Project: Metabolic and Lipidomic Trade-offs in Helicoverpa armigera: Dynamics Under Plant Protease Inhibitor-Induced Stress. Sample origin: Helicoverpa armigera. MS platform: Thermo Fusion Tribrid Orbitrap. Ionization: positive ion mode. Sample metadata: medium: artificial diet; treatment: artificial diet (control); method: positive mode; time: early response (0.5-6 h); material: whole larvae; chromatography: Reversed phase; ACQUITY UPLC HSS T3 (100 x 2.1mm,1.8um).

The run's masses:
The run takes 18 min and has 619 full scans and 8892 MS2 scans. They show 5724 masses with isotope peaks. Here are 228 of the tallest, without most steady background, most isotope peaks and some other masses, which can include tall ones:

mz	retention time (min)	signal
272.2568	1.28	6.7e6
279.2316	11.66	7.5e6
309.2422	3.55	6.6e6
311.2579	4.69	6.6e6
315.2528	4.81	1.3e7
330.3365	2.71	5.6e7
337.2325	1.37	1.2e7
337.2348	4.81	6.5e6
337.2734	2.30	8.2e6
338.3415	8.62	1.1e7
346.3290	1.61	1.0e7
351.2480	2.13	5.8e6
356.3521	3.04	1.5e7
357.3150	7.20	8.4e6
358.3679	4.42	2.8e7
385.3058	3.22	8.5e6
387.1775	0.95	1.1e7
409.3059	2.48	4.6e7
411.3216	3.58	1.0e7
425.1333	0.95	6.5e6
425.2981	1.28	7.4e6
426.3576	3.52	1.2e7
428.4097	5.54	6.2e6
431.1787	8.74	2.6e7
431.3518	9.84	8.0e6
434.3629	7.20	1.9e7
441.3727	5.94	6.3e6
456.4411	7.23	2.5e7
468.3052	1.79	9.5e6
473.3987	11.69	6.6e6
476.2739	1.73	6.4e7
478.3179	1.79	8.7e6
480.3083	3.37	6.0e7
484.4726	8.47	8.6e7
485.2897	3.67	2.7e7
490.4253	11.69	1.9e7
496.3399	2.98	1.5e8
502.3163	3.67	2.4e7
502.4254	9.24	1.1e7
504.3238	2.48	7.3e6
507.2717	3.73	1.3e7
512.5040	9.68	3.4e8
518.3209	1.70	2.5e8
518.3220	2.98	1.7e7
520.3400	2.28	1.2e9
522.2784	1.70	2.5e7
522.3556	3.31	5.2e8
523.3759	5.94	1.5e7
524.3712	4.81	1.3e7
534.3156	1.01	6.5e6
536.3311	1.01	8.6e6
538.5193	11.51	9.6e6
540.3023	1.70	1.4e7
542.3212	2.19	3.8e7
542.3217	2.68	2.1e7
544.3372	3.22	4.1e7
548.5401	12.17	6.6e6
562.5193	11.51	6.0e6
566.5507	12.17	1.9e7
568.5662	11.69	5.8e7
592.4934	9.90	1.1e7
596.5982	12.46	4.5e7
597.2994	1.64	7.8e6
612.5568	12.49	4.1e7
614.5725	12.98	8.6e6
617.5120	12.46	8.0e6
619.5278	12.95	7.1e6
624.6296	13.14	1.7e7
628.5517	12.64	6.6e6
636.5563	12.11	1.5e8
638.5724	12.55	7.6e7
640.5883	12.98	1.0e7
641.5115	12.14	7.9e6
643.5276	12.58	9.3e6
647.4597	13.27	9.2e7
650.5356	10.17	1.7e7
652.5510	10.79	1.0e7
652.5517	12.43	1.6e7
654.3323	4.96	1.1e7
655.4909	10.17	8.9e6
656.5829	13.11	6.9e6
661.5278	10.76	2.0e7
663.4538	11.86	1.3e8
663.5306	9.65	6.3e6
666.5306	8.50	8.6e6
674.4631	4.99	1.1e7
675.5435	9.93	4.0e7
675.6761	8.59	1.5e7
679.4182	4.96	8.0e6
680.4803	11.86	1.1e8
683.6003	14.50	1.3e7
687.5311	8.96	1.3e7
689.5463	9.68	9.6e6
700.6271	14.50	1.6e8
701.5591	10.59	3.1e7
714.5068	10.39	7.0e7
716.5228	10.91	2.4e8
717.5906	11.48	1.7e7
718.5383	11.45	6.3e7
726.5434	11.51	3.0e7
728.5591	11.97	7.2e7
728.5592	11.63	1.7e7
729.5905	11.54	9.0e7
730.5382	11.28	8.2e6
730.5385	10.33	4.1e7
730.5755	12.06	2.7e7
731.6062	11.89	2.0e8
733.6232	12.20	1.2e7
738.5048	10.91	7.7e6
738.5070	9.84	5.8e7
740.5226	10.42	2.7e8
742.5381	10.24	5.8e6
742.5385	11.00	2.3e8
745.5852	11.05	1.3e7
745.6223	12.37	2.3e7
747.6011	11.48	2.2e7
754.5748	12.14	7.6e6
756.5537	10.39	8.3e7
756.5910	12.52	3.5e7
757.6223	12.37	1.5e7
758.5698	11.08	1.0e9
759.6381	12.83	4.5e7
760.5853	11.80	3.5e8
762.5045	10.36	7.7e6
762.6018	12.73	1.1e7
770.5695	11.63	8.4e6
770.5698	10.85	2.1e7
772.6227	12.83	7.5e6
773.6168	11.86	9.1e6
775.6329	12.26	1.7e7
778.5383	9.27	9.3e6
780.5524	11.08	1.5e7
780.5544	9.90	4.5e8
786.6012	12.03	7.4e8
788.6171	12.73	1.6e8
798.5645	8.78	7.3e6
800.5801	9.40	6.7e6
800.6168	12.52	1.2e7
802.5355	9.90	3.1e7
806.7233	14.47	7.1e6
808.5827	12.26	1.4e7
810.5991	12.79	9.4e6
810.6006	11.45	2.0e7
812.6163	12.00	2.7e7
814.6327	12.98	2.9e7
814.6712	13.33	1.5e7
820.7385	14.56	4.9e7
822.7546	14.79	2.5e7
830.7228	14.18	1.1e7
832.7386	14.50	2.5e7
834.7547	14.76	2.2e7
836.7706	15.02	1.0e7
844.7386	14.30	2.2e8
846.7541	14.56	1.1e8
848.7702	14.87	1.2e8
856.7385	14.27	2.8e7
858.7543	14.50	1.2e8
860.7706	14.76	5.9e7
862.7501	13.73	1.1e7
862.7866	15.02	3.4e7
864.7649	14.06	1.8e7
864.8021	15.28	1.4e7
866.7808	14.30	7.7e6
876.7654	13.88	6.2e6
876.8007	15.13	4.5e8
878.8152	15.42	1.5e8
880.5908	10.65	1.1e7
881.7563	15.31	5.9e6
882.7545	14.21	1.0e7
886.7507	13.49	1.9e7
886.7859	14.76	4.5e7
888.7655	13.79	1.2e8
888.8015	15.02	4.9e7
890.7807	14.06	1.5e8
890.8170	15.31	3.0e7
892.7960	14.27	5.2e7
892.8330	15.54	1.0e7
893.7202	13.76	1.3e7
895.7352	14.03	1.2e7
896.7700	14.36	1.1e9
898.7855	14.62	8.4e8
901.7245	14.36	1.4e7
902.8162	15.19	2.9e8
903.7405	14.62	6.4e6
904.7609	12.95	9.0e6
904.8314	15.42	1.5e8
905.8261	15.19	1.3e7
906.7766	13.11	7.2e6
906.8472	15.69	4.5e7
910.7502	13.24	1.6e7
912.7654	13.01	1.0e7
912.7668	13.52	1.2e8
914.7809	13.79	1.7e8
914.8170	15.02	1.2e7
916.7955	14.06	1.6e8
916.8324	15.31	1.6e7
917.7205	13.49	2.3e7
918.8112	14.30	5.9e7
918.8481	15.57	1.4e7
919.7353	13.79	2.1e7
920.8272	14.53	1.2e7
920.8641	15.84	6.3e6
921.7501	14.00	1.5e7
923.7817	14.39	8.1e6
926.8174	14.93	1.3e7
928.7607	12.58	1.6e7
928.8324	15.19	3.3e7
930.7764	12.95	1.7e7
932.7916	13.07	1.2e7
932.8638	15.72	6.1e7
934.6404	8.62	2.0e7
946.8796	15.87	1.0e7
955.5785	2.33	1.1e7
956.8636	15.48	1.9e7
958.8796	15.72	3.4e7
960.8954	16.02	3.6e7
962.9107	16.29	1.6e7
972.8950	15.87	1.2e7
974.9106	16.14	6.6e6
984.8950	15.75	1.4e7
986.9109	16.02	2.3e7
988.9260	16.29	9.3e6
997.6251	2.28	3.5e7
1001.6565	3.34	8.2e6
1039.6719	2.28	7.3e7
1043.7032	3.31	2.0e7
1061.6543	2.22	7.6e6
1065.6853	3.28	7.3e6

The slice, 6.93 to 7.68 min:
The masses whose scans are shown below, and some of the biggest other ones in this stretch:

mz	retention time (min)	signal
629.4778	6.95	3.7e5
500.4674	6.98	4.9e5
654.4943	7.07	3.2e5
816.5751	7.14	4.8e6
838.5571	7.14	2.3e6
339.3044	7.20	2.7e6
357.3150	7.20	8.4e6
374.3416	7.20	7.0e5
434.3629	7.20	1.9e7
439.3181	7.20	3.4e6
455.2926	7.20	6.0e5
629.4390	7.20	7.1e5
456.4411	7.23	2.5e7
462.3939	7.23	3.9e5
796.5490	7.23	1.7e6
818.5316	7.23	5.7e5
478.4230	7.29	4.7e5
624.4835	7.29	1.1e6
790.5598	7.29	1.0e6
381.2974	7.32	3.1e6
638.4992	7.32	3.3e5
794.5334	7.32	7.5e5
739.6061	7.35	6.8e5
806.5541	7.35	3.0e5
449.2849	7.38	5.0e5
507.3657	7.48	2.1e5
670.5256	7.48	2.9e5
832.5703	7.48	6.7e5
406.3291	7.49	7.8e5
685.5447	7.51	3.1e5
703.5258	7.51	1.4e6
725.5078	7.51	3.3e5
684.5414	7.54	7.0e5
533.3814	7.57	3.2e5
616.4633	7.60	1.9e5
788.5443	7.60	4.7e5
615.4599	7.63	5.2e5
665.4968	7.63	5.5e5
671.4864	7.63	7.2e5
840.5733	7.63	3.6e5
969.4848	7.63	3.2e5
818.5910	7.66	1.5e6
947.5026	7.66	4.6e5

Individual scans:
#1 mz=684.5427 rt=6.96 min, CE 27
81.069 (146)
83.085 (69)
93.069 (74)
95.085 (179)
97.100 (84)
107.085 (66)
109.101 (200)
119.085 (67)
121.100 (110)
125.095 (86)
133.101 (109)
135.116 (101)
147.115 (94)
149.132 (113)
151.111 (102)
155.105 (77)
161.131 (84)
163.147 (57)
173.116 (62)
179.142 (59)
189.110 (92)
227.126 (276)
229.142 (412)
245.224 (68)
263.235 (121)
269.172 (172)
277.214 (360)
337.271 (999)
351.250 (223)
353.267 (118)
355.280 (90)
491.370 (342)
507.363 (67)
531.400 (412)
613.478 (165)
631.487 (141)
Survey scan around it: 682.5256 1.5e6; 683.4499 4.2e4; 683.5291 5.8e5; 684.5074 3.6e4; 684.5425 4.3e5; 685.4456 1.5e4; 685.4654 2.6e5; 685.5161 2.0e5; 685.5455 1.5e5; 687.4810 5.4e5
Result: Fragments with one fitting formula: 163.147 C12H19+, 161.131 C12H17+, 151.111 C10H15O+, 149.132 C11H17+, 147.115 C11H15+, 135.116 C10H15+, 133.101 C10H13+, 125.095 C8H13O+, 121.100 C9H13+, 119.085 C9H11+, 109.101 C8H13+, 107.085 C8H11+, 97.100 C7H13+, 95.085 C7H11+, 93.069 C7H9+, 83.085 C6H11+, 81.069 C6H9+. No confident formula. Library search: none.

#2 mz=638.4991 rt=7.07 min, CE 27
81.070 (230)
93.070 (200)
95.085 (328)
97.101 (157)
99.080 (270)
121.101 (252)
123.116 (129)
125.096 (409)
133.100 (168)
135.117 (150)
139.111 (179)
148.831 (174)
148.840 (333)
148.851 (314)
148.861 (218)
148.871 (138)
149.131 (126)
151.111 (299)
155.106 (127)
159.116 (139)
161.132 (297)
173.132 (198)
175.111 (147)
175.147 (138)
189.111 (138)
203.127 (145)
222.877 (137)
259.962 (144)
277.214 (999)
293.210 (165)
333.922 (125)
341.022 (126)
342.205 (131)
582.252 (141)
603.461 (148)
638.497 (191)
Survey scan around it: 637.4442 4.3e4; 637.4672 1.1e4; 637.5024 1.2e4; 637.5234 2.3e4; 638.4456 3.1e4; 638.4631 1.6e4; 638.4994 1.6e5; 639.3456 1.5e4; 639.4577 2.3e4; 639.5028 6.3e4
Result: Ion C37H68NO7+, likely [M+NH4]+ of C37H64O7; structure open. A better scan would help confirm this.
Possible structures for C37H64O7 [M+NH4]+ (probability):
CCCCCC1OC1CC=CCCCCCCCC(=O)OCOC(=O)CCCCCCCC1OC1CC1OC1CCCCC (in silico), p=0.09
CCCCCC=CCC1OC1CCCCCCCC(=O)OCOC(=O)CCCCCCCC1OC1CC1OC1CCCCC (in silico), p=0.03
none of these, p=0.88
Assigned peaks:
m/z 81.070 C6H9+
m/z 93.070 C7H9+
m/z 95.085 C7H11+
m/z 97.101 C7H13+
m/z 99.080 C6H11O+
m/z 121.101 C9H13+
m/z 123.116 C9H15+
m/z 125.096 C8H13O+
m/z 133.100 C10H13+
m/z 135.117 C10H15+
m/z 139.111 C9H15O+
m/z 149.131 C11H17+
m/z 151.111 C10H15O+
m/z 155.106 C9H15O2+
m/z 159.116 C12H15+
m/z 161.132 C12H17+
m/z 173.132 C13H17+
m/z 175.111 C12H15O+
m/z 175.147 C13H19+
m/z 189.111 C9H17O4+
m/z 203.127 C10H19O4+
m/z 277.214 C18H29O2+
m/z 293.210 C18H29O3+
m/z 342.205 C21H28NO3+
m/z 638.497 C37H68NO7+ (precursor)

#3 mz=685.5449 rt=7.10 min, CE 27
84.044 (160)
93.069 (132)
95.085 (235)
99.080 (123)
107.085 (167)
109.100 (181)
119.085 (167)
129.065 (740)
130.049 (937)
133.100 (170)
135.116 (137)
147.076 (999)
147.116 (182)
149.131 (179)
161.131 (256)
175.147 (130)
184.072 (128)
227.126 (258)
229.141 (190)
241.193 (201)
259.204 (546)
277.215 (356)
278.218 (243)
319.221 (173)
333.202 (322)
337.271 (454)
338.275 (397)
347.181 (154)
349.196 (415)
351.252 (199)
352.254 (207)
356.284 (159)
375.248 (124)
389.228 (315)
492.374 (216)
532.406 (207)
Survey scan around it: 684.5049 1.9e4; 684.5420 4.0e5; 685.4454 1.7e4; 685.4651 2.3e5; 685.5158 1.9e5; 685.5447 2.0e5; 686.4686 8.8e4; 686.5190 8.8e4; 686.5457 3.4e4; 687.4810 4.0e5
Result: Fragments with one fitting formula: 161.131 C12H17+, 149.131 C11H17+, 147.116 C11H15+, 147.076 C5H11N2O3+, 135.116 C10H15+, 133.100 C10H13+, 130.049 C5H8NO3+, 129.065 C5H9N2O2+, 119.085 C9H11+, 109.100 C8H13+, 107.085 C8H11+, 99.080 C6H11O+, 95.085 C7H11+, 93.069 C7H9+, 84.044 C4H6NO+. Often a marker: 84.044 (glutamate or glutamine fragment); isomers are possible. No confident formula. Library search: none. The spectrum may be mixed.

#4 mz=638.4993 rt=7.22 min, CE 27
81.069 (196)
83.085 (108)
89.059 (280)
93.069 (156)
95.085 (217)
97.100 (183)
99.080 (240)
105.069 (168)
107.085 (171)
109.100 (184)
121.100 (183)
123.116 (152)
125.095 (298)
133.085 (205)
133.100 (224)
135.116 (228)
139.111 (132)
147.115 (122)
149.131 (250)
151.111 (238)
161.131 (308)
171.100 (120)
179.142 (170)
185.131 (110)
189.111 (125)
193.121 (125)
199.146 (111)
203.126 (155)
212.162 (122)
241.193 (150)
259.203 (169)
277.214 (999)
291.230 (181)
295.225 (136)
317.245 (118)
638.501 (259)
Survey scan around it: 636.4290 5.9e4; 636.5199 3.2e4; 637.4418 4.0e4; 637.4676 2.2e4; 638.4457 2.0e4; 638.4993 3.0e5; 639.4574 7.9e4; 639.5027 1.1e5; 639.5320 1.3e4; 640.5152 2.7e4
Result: Ion C37H68NO7+, likely [M+NH4]+ of C37H64O7; structure open.
Possible structures for C37H64O7 [M+NH4]+ (probability):
CCCCCC1OC1CC=CCCCCCCCC(=O)OCOC(=O)CCCCCCCC1OC1CC1OC1CCCCC (in silico), p=0.13
CCCCCC=CCC1OC1CCCCCCCC(=O)OCOC(=O)CCCCCCCC1OC1CC1OC1CCCCC (in silico), p=0.05
none of these, p=0.82
Assigned peaks:
m/z 81.069 C6H9+
m/z 83.085 C6H11+
m/z 93.069 C7H9+
m/z 95.085 C7H11+
m/z 97.100 C7H13+
m/z 99.080 C6H11O+
m/z 105.069 C8H9+
m/z 107.085 C8H11+
m/z 109.100 C8H13+
m/z 121.100 C9H13+
m/z 123.116 C9H15+
m/z 125.095 C8H13O+
m/z 133.100 C10H13+
m/z 135.116 C10H15+
m/z 139.111 C9H15O+
m/z 147.115 C11H15+
m/z 149.131 C11H17+
m/z 151.111 C10H15O+
m/z 161.131 C12H17+
m/z 171.100 C9H15O3+
m/z 179.142 C12H19O+
m/z 185.131 C14H17+
m/z 189.111 C9H17O4+
m/z 193.121 C12H17O2+
m/z 199.146 C15H19+
m/z 203.126 C10H19O4+
m/z 212.162 C12H22NO2+
m/z 241.193 C18H25+
m/z 259.203 C18H27O+
m/z 277.214 C18H29O2+
m/z 291.230 C19H31O2+
m/z 295.225 C18H31O3+
m/z 317.245 C21H33O2+
m/z 638.501 C37H68NO7+ (precursor)

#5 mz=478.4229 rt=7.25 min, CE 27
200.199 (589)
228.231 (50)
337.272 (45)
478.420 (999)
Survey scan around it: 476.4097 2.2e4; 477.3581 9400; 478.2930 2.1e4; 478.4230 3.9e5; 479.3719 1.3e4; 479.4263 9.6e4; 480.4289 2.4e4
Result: Ion formula probably C28H57NNaO3+. Another ion of the same compound would help confirm this.
Assigned peaks:
m/z 200.199 C12H26NO+
m/z 228.231 C14H30NO+
m/z 478.420 C28H57NNaO3+ (precursor)

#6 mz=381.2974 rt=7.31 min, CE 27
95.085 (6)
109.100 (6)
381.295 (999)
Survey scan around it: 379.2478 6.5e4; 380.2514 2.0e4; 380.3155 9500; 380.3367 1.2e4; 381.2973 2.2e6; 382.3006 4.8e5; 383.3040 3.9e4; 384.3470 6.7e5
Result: Likely the lipid MG 18:0 (C21H42O4, [M+Na]+). Another ion of the same compound would help confirm this.
Assigned peaks:
m/z 95.085 C7H11+
m/z 109.100 C8H13+
m/z 381.295 C21H42NaO4+ (precursor)

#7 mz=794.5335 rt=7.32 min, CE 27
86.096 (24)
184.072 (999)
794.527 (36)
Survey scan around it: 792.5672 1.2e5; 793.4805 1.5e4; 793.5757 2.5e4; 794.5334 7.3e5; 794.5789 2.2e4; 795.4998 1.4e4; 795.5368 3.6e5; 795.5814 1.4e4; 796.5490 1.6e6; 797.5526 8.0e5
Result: Likely the lipid PC 36:6;O (C44H76NO9P, [M+H]+).
Assigned peaks:
m/z 184.072 C5H15NO4P+
m/z 794.527 C44H77NO9P+ (precursor)

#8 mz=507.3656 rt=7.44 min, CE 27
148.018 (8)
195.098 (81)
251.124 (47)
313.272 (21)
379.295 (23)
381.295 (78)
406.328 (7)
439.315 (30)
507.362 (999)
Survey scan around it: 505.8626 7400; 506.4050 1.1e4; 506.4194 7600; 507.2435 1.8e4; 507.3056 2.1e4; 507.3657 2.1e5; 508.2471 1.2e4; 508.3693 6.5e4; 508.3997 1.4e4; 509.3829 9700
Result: Ion formula probably C28H52NaO6+.
Assigned peaks:
m/z 195.098 C9H16NaO3+
m/z 251.124 C12H20NaO4+
m/z 313.272 C19H37O3+
m/z 381.295 C21H42NaO4+
m/z 507.362 C28H52NaO6+ (precursor)

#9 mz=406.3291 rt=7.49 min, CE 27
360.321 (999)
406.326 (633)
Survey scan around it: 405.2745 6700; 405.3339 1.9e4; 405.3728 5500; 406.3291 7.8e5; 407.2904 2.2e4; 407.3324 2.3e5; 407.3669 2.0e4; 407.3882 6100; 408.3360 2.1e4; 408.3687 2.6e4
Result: Composition C23H45NNaO3+; not identified further. A better scan would help confirm this.
Possible structures for C23H45NO3 [M+Na]+ (probability):
Serinolamide A, CCCCCCCCCCCCCC=CCCC(=O)N(C)C(CO)COC, p=0.09
11-(dodecanoylamino)undecanoic acid, CCCCCCCCCCCC(=O)NCCCCCCCCCCC(=O)O, p=0.03
none of these, p=0.88
Assigned peaks:
m/z 360.321 C22H43NNaO+ (CH2O2 lost)
m/z 406.326 C23H45NNaO3+ (precursor)

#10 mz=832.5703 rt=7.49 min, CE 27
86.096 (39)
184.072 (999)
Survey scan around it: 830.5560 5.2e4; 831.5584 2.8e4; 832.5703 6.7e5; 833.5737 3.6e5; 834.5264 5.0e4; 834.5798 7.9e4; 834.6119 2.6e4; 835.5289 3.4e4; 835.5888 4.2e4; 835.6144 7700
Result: Ion formula probably C44H83NO11P+. Likely class: Glycerophospholipids.
Assigned peaks:
m/z 184.072 C5H15NO4P+

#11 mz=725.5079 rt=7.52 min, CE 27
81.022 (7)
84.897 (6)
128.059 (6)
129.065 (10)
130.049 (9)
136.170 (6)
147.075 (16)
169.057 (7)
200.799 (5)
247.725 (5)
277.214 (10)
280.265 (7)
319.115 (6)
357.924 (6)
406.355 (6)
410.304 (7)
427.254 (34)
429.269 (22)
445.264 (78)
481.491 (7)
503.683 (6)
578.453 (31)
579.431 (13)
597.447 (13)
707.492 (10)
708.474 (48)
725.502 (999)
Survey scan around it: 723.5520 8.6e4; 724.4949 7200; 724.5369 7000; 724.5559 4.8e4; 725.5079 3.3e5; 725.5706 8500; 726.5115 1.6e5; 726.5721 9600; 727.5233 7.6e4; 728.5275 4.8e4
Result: Ion C41H70N2NaO7+, likely [M+Na]+ of C41H70N2O7; structure open.
Assigned peaks:
m/z 129.065 C5H9N2O2+
m/z 130.049 C5H8NO3+
m/z 147.075 C5H11N2O3+
m/z 169.057 C5H10N2NaO3+
m/z 277.214 C18H29O2+
m/z 319.115 C17H19O6+
m/z 410.304 C27H40NO2+
m/z 427.254 C23H36N2NaO4+
m/z 429.269 C23H38N2NaO4+
m/z 445.264 C23H38N2NaO5+
m/z 707.492 C41H68N2NaO6+ (H2O lost)
m/z 708.474 C41H67NNaO7+ (NH3 lost)
m/z 725.502 C41H70N2NaO7+ (precursor)

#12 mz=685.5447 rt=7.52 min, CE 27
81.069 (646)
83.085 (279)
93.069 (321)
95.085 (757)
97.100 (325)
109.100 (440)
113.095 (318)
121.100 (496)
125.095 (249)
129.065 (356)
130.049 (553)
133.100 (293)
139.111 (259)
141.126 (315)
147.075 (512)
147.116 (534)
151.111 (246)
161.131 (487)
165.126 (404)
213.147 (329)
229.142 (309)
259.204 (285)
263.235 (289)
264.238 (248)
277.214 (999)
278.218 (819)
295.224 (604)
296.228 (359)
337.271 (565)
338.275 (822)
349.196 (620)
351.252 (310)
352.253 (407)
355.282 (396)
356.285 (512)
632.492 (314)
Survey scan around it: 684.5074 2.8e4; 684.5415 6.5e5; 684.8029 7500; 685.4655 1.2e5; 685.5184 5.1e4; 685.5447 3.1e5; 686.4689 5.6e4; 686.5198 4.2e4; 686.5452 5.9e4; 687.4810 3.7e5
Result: Fragments with one fitting formula: 161.131 C12H17+, 151.111 C10H15O+, 147.116 C11H15+, 147.075 C5H11N2O3+, 141.126 C9H17O+, 139.111 C9H15O+, 133.100 C10H13+, 130.049 C5H8NO3+, 129.065 C5H9N2O2+, 125.095 C8H13O+, 121.100 C9H13+, 113.095 C7H13O+, 109.100 C8H13+, 97.100 C7H13+, 95.085 C7H11+, 93.069 C7H9+, 83.085 C6H11+, 81.069 C6H9+. No confident formula. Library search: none.

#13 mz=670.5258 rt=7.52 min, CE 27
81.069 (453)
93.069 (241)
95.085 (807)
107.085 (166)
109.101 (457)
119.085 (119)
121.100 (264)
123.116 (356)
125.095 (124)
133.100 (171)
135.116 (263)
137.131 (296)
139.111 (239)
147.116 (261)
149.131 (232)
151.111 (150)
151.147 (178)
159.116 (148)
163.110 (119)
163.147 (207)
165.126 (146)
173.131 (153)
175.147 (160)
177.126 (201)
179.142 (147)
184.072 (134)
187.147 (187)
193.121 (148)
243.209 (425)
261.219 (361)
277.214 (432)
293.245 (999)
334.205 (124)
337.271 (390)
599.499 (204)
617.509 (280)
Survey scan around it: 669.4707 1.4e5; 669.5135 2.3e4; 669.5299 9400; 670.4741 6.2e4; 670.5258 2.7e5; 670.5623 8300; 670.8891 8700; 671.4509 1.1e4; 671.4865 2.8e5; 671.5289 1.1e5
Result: Ion C38H72NO8+, likely [M+NH4]+ of C38H68O8; structure open.
Assigned peaks:
m/z 81.069 C6H9+
m/z 93.069 C7H9+
m/z 95.085 C7H11+
m/z 107.085 C8H11+
m/z 109.101 C8H13+
m/z 119.085 C9H11+
m/z 121.100 C9H13+
m/z 123.116 C9H15+
m/z 125.095 C8H13O+
m/z 133.100 C10H13+
m/z 135.116 C10H15+
m/z 137.131 C10H17+
m/z 139.111 C9H15O+
m/z 147.116 C11H15+
m/z 149.131 C11H17+
m/z 151.111 C10H15O+
m/z 151.147 C11H19+
m/z 159.116 C12H15+
m/z 163.110 C11H15O+
m/z 163.147 C12H19+
m/z 165.126 C11H17O+
m/z 173.131 C13H17+
m/z 175.147 C13H19+
m/z 177.126 C12H17O+
m/z 179.142 C12H19O+
m/z 187.147 C14H19+
m/z 193.121 C12H17O2+
m/z 243.209 C18H27+
m/z 261.219 C18H29O+
m/z 277.214 C18H29O2+
m/z 293.245 C19H33O2+
m/z 337.271 C21H37O3+

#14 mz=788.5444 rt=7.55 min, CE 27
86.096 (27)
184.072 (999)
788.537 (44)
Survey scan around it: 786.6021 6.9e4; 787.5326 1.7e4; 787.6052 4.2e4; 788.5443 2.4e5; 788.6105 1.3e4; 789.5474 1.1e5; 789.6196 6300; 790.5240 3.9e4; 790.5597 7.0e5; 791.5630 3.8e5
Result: Likely the lipid PS 36:2 (C42H78NO10P, [M+H]+).
Assigned peaks:
m/z 184.072 C5H15NO4P+
m/z 788.537 C42H79NO10P+ (precursor)

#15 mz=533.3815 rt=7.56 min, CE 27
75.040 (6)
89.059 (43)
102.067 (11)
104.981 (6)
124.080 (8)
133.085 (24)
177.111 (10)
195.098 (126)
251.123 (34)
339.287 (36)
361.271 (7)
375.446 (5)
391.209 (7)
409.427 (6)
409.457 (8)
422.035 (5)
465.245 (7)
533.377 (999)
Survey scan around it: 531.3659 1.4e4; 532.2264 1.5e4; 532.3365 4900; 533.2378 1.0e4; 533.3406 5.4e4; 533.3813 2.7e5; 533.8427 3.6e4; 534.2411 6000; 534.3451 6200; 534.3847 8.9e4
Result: Ion formula probably C30H54NaO6+.
Assigned peaks:
m/z 104.981 C2HO5+
m/z 195.098 C9H16NaO3+
m/z 251.123 C12H20NaO4+
m/z 339.287 C21H39O3+
m/z 361.271 C23H37O3+
m/z 533.377 C30H54NaO6+ (precursor)

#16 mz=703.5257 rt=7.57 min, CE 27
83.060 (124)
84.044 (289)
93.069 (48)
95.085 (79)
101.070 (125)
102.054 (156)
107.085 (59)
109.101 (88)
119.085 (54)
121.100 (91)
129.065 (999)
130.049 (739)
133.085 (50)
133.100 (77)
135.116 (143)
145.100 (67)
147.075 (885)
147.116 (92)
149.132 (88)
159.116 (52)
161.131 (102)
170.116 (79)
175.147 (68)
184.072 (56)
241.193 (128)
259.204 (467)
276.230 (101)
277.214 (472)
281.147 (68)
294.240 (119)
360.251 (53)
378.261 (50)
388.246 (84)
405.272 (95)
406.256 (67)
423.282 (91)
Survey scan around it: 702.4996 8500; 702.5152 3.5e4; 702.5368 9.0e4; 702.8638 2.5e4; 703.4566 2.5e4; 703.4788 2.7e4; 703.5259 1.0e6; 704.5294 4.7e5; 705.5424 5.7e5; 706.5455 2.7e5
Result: Elutes with scan 11, and together they fit one molecule, C41H70N2O7, as [M+Na]+ there and [M+H]+ here. The ion is then C41H71N2O7+.
Assigned peaks:
m/z 83.060 C4H7N2+
m/z 84.044 C4H6NO+
m/z 93.069 C7H9+
m/z 95.085 C7H11+
m/z 101.070 C4H9N2O+
m/z 102.054 C4H8NO2+
m/z 107.085 C8H11+
m/z 109.101 C8H13+
m/z 119.085 C9H11+
m/z 121.100 C9H13+
m/z 129.065 C5H9N2O2+
m/z 130.049 C5H8NO3+
m/z 133.100 C10H13+
m/z 135.116 C10H15+
m/z 145.100 C11H13+
m/z 147.075 C5H11N2O3+
m/z 147.116 C11H15+
m/z 149.132 C11H17+
m/z 159.116 C12H15+
m/z 161.131 C12H17+
m/z 170.116 C9H16NO2+
m/z 175.147 C13H19+
m/z 241.193 C18H25+
m/z 259.204 C18H27O+
m/z 276.230 C18H30NO+
m/z 277.214 C18H29O2+
m/z 281.147 C14H21N2O4+
m/z 294.240 C18H32NO2+
m/z 360.251 C22H34NO3+
m/z 378.261 C22H36NO4+
m/z 388.246 C23H34NO4+
m/z 405.272 C23H37N2O4+
m/z 406.256 C23H36NO5+
m/z 423.282 C23H39N2O5+

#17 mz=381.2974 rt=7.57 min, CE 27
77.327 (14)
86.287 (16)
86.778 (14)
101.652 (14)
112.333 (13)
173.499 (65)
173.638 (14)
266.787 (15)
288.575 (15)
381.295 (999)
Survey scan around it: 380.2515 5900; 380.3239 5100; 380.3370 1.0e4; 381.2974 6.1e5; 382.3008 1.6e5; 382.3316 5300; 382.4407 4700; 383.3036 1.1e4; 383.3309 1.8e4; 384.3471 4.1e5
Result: Composition C21H42NaO4+; not identified further. Another ion of the same compound would help confirm this.

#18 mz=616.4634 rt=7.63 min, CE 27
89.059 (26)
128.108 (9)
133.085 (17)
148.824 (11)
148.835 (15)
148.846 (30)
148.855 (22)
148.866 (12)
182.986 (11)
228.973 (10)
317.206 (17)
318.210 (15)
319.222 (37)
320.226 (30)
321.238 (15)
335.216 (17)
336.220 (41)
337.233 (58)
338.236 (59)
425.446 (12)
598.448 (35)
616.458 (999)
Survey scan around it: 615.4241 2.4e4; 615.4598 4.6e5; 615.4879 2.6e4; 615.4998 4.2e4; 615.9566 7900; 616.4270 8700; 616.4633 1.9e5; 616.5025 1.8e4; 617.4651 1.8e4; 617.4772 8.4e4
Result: Neutral losses: H2O to 598.448. Fragments with one fitting formula: 133.085 C6H13O3+, 89.059 C4H9O2+. Often a marker: 133.085 (polyethylene glycol unit), 89.059 (polyethylene glycol unit); isomers are possible. No confident formula. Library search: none.

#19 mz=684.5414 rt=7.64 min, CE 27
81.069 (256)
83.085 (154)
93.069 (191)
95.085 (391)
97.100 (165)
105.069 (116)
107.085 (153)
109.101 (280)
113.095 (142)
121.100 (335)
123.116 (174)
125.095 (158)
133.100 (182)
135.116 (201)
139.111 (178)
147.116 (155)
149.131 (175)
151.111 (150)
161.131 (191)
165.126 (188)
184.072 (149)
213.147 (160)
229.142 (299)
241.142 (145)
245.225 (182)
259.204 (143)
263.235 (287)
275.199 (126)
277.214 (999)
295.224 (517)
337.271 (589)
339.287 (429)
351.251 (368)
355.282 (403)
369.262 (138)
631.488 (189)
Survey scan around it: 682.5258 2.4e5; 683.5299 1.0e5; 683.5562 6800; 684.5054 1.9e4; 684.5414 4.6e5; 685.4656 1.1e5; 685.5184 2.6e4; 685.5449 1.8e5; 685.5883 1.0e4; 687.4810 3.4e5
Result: Candidate ion formulas, none certain: C39H74NO8+, score 0.89. If C39H74NO8+: fragment formulas: 631.488 C39H67O6+, 369.262 C21H37O5+, 355.282 C21H39O4+, 351.251 C21H35O4+, 339.287 C21H39O3+, 337.271 C21H37O3+, 295.224 C18H31O3+, 277.214 C18H29O2+, 275.199 C18H27O2+, 263.235 C18H31O+, 259.204 C18H27O+, 245.225 C18H29+, 241.142 C13H21O4+, 229.142 C12H21O4+, 213.147 C12H21O3+, 165.126 C11H17O+, 161.131 C12H17+, 151.111 C10H15O+, 149.131 C11H17+, 147.116 C11H15+, 139.111 C9H15O+, 135.116 C10H15+, 133.100 C10H13+, 125.095 C8H13O+, 123.116 C9H15+, 121.100 C9H13+, 113.095 C7H13O+, 109.101 C8H13+, 107.085 C8H11+, 105.069 C8H9+, 97.100 C7H13+, 95.085 C7H11+, 93.069 C7H9+, 83.085 C6H11+, 81.069 C6H9+. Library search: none.

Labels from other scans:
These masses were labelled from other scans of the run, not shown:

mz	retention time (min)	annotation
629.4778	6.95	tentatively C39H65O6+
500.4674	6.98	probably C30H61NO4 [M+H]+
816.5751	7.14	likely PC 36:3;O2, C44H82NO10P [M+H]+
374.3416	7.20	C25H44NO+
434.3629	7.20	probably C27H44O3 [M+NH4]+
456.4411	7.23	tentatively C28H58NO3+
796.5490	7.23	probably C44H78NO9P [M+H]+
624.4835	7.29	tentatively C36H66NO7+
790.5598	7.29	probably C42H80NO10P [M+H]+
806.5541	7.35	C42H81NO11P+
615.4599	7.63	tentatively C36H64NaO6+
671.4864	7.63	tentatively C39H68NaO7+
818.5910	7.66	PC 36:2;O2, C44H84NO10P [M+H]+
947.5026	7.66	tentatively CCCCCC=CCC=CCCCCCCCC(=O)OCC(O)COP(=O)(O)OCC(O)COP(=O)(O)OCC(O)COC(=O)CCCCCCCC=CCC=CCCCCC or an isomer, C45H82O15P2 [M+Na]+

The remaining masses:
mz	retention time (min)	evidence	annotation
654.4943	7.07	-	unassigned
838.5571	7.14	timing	probably [M+Na]+ of the molecule that gives 816.5751 (likely PC 36:3;O2)
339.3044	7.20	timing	probably [M+H-H2O]+ of the molecule that gives 374.3416 (C25H40O)
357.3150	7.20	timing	probably [M+H]+ of the molecule that gives 374.3416 (C25H40O)
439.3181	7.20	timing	probably [M+Na]+ of the molecule that gives 434.3629 (C27H44O3)
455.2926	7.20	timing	probably [M+K]+ of the molecule that gives 434.3629 (C27H44O3)
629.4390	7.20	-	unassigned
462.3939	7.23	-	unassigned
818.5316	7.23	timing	probably [M+Na]+ of the molecule that gives 796.5490 (C44H78NO9P)
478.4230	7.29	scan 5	tentatively C28H57NNaO3+
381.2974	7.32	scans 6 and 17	likely MG 18:0, C21H42O4 [M+Na]+
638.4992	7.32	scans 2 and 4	probably C37H64O7 [M+NH4]+
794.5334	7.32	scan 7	likely PC 36:6;O, C44H76NO9P [M+H]+
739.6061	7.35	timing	probably [2M+Na]+ of the molecule that gives 381.2974 (likely MG 18:0)
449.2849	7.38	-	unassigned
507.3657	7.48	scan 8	tentatively C28H52NaO6+
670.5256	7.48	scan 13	probably C38H68O8 [M+NH4]+
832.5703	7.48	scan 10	tentatively C44H83NO11P+
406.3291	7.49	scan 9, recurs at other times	probably C23H45NNaO3+ (perhaps background, or a peak's tail)
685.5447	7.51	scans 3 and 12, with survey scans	probably an isotope peak of 684.5414
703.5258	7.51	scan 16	probably C41H70N2O7 [M+H]+
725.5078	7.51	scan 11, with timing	probably [M+Na]+ of the molecule that gives 703.5258 (C41H70N2O7)
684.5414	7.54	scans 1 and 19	unassigned
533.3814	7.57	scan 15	tentatively C30H54NaO6+
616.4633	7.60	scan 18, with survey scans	probably an isotope peak of 615.4599
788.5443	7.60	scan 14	likely PS 36:2, C42H78NO10P [M+H]+
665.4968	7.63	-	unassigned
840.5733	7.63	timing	probably [M+Na]+ of the molecule that gives 818.5910 (PC 36:2;O2)
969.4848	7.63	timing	probably [M+2Na-H]+ of the molecule that gives 947.5026 (C45H82O15P2)

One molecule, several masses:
- At 7.14 min, 2 masses probably come from one molecule, likely PC 36:3;O2 (C44H82NO10P): 816.5751 [M+H]+ and 838.5571 [M+Na]+.
- At 7.20 min, 3 masses probably come from one molecule, C27H44O3: 434.3629 [M+NH4]+, 439.3181 [M+Na]+ and 455.2926 [M+K]+.
- At 7.20 min, 3 masses probably come from one molecule, C25H40O: 374.3416 [M+NH4]+, 357.3150 [M+H]+ and 339.3044 [M+H-H2O]+.
- At 7.23 min, 2 masses probably come from one molecule, C44H78NO9P: 796.5490 [M+H]+ and 818.5316 [M+Na]+.
- At 7.32 min, 2 masses probably come from one molecule, likely MG 18:0 (C21H42O4): 381.2974 [M+Na]+ and 739.6061 [2M+Na]+.
- At 7.51 min, 2 masses probably come from one molecule, C41H70N2O7: 703.5258 [M+H]+ and 725.5078 [M+Na]+.
- At 7.66 min, 2 masses probably come from one molecule, PC 36:2;O2 (C44H84NO10P): 818.5910 [M+H]+ and 840.5733 [M+Na]+.
- At 7.66 min, 2 masses probably come from one molecule, tentatively CCCCCC=CCC=CCCCCCCCC(=O)OCC(O)COP(=O)(O)OCC(O)COP(=O)(O)OCC(O)COC(=O)CCCCCCCC=CCC=CCCCCC or an isomer (C45H82O15P2): 947.5026 [M+Na]+ and 969.4848 [M+2Na-H]+.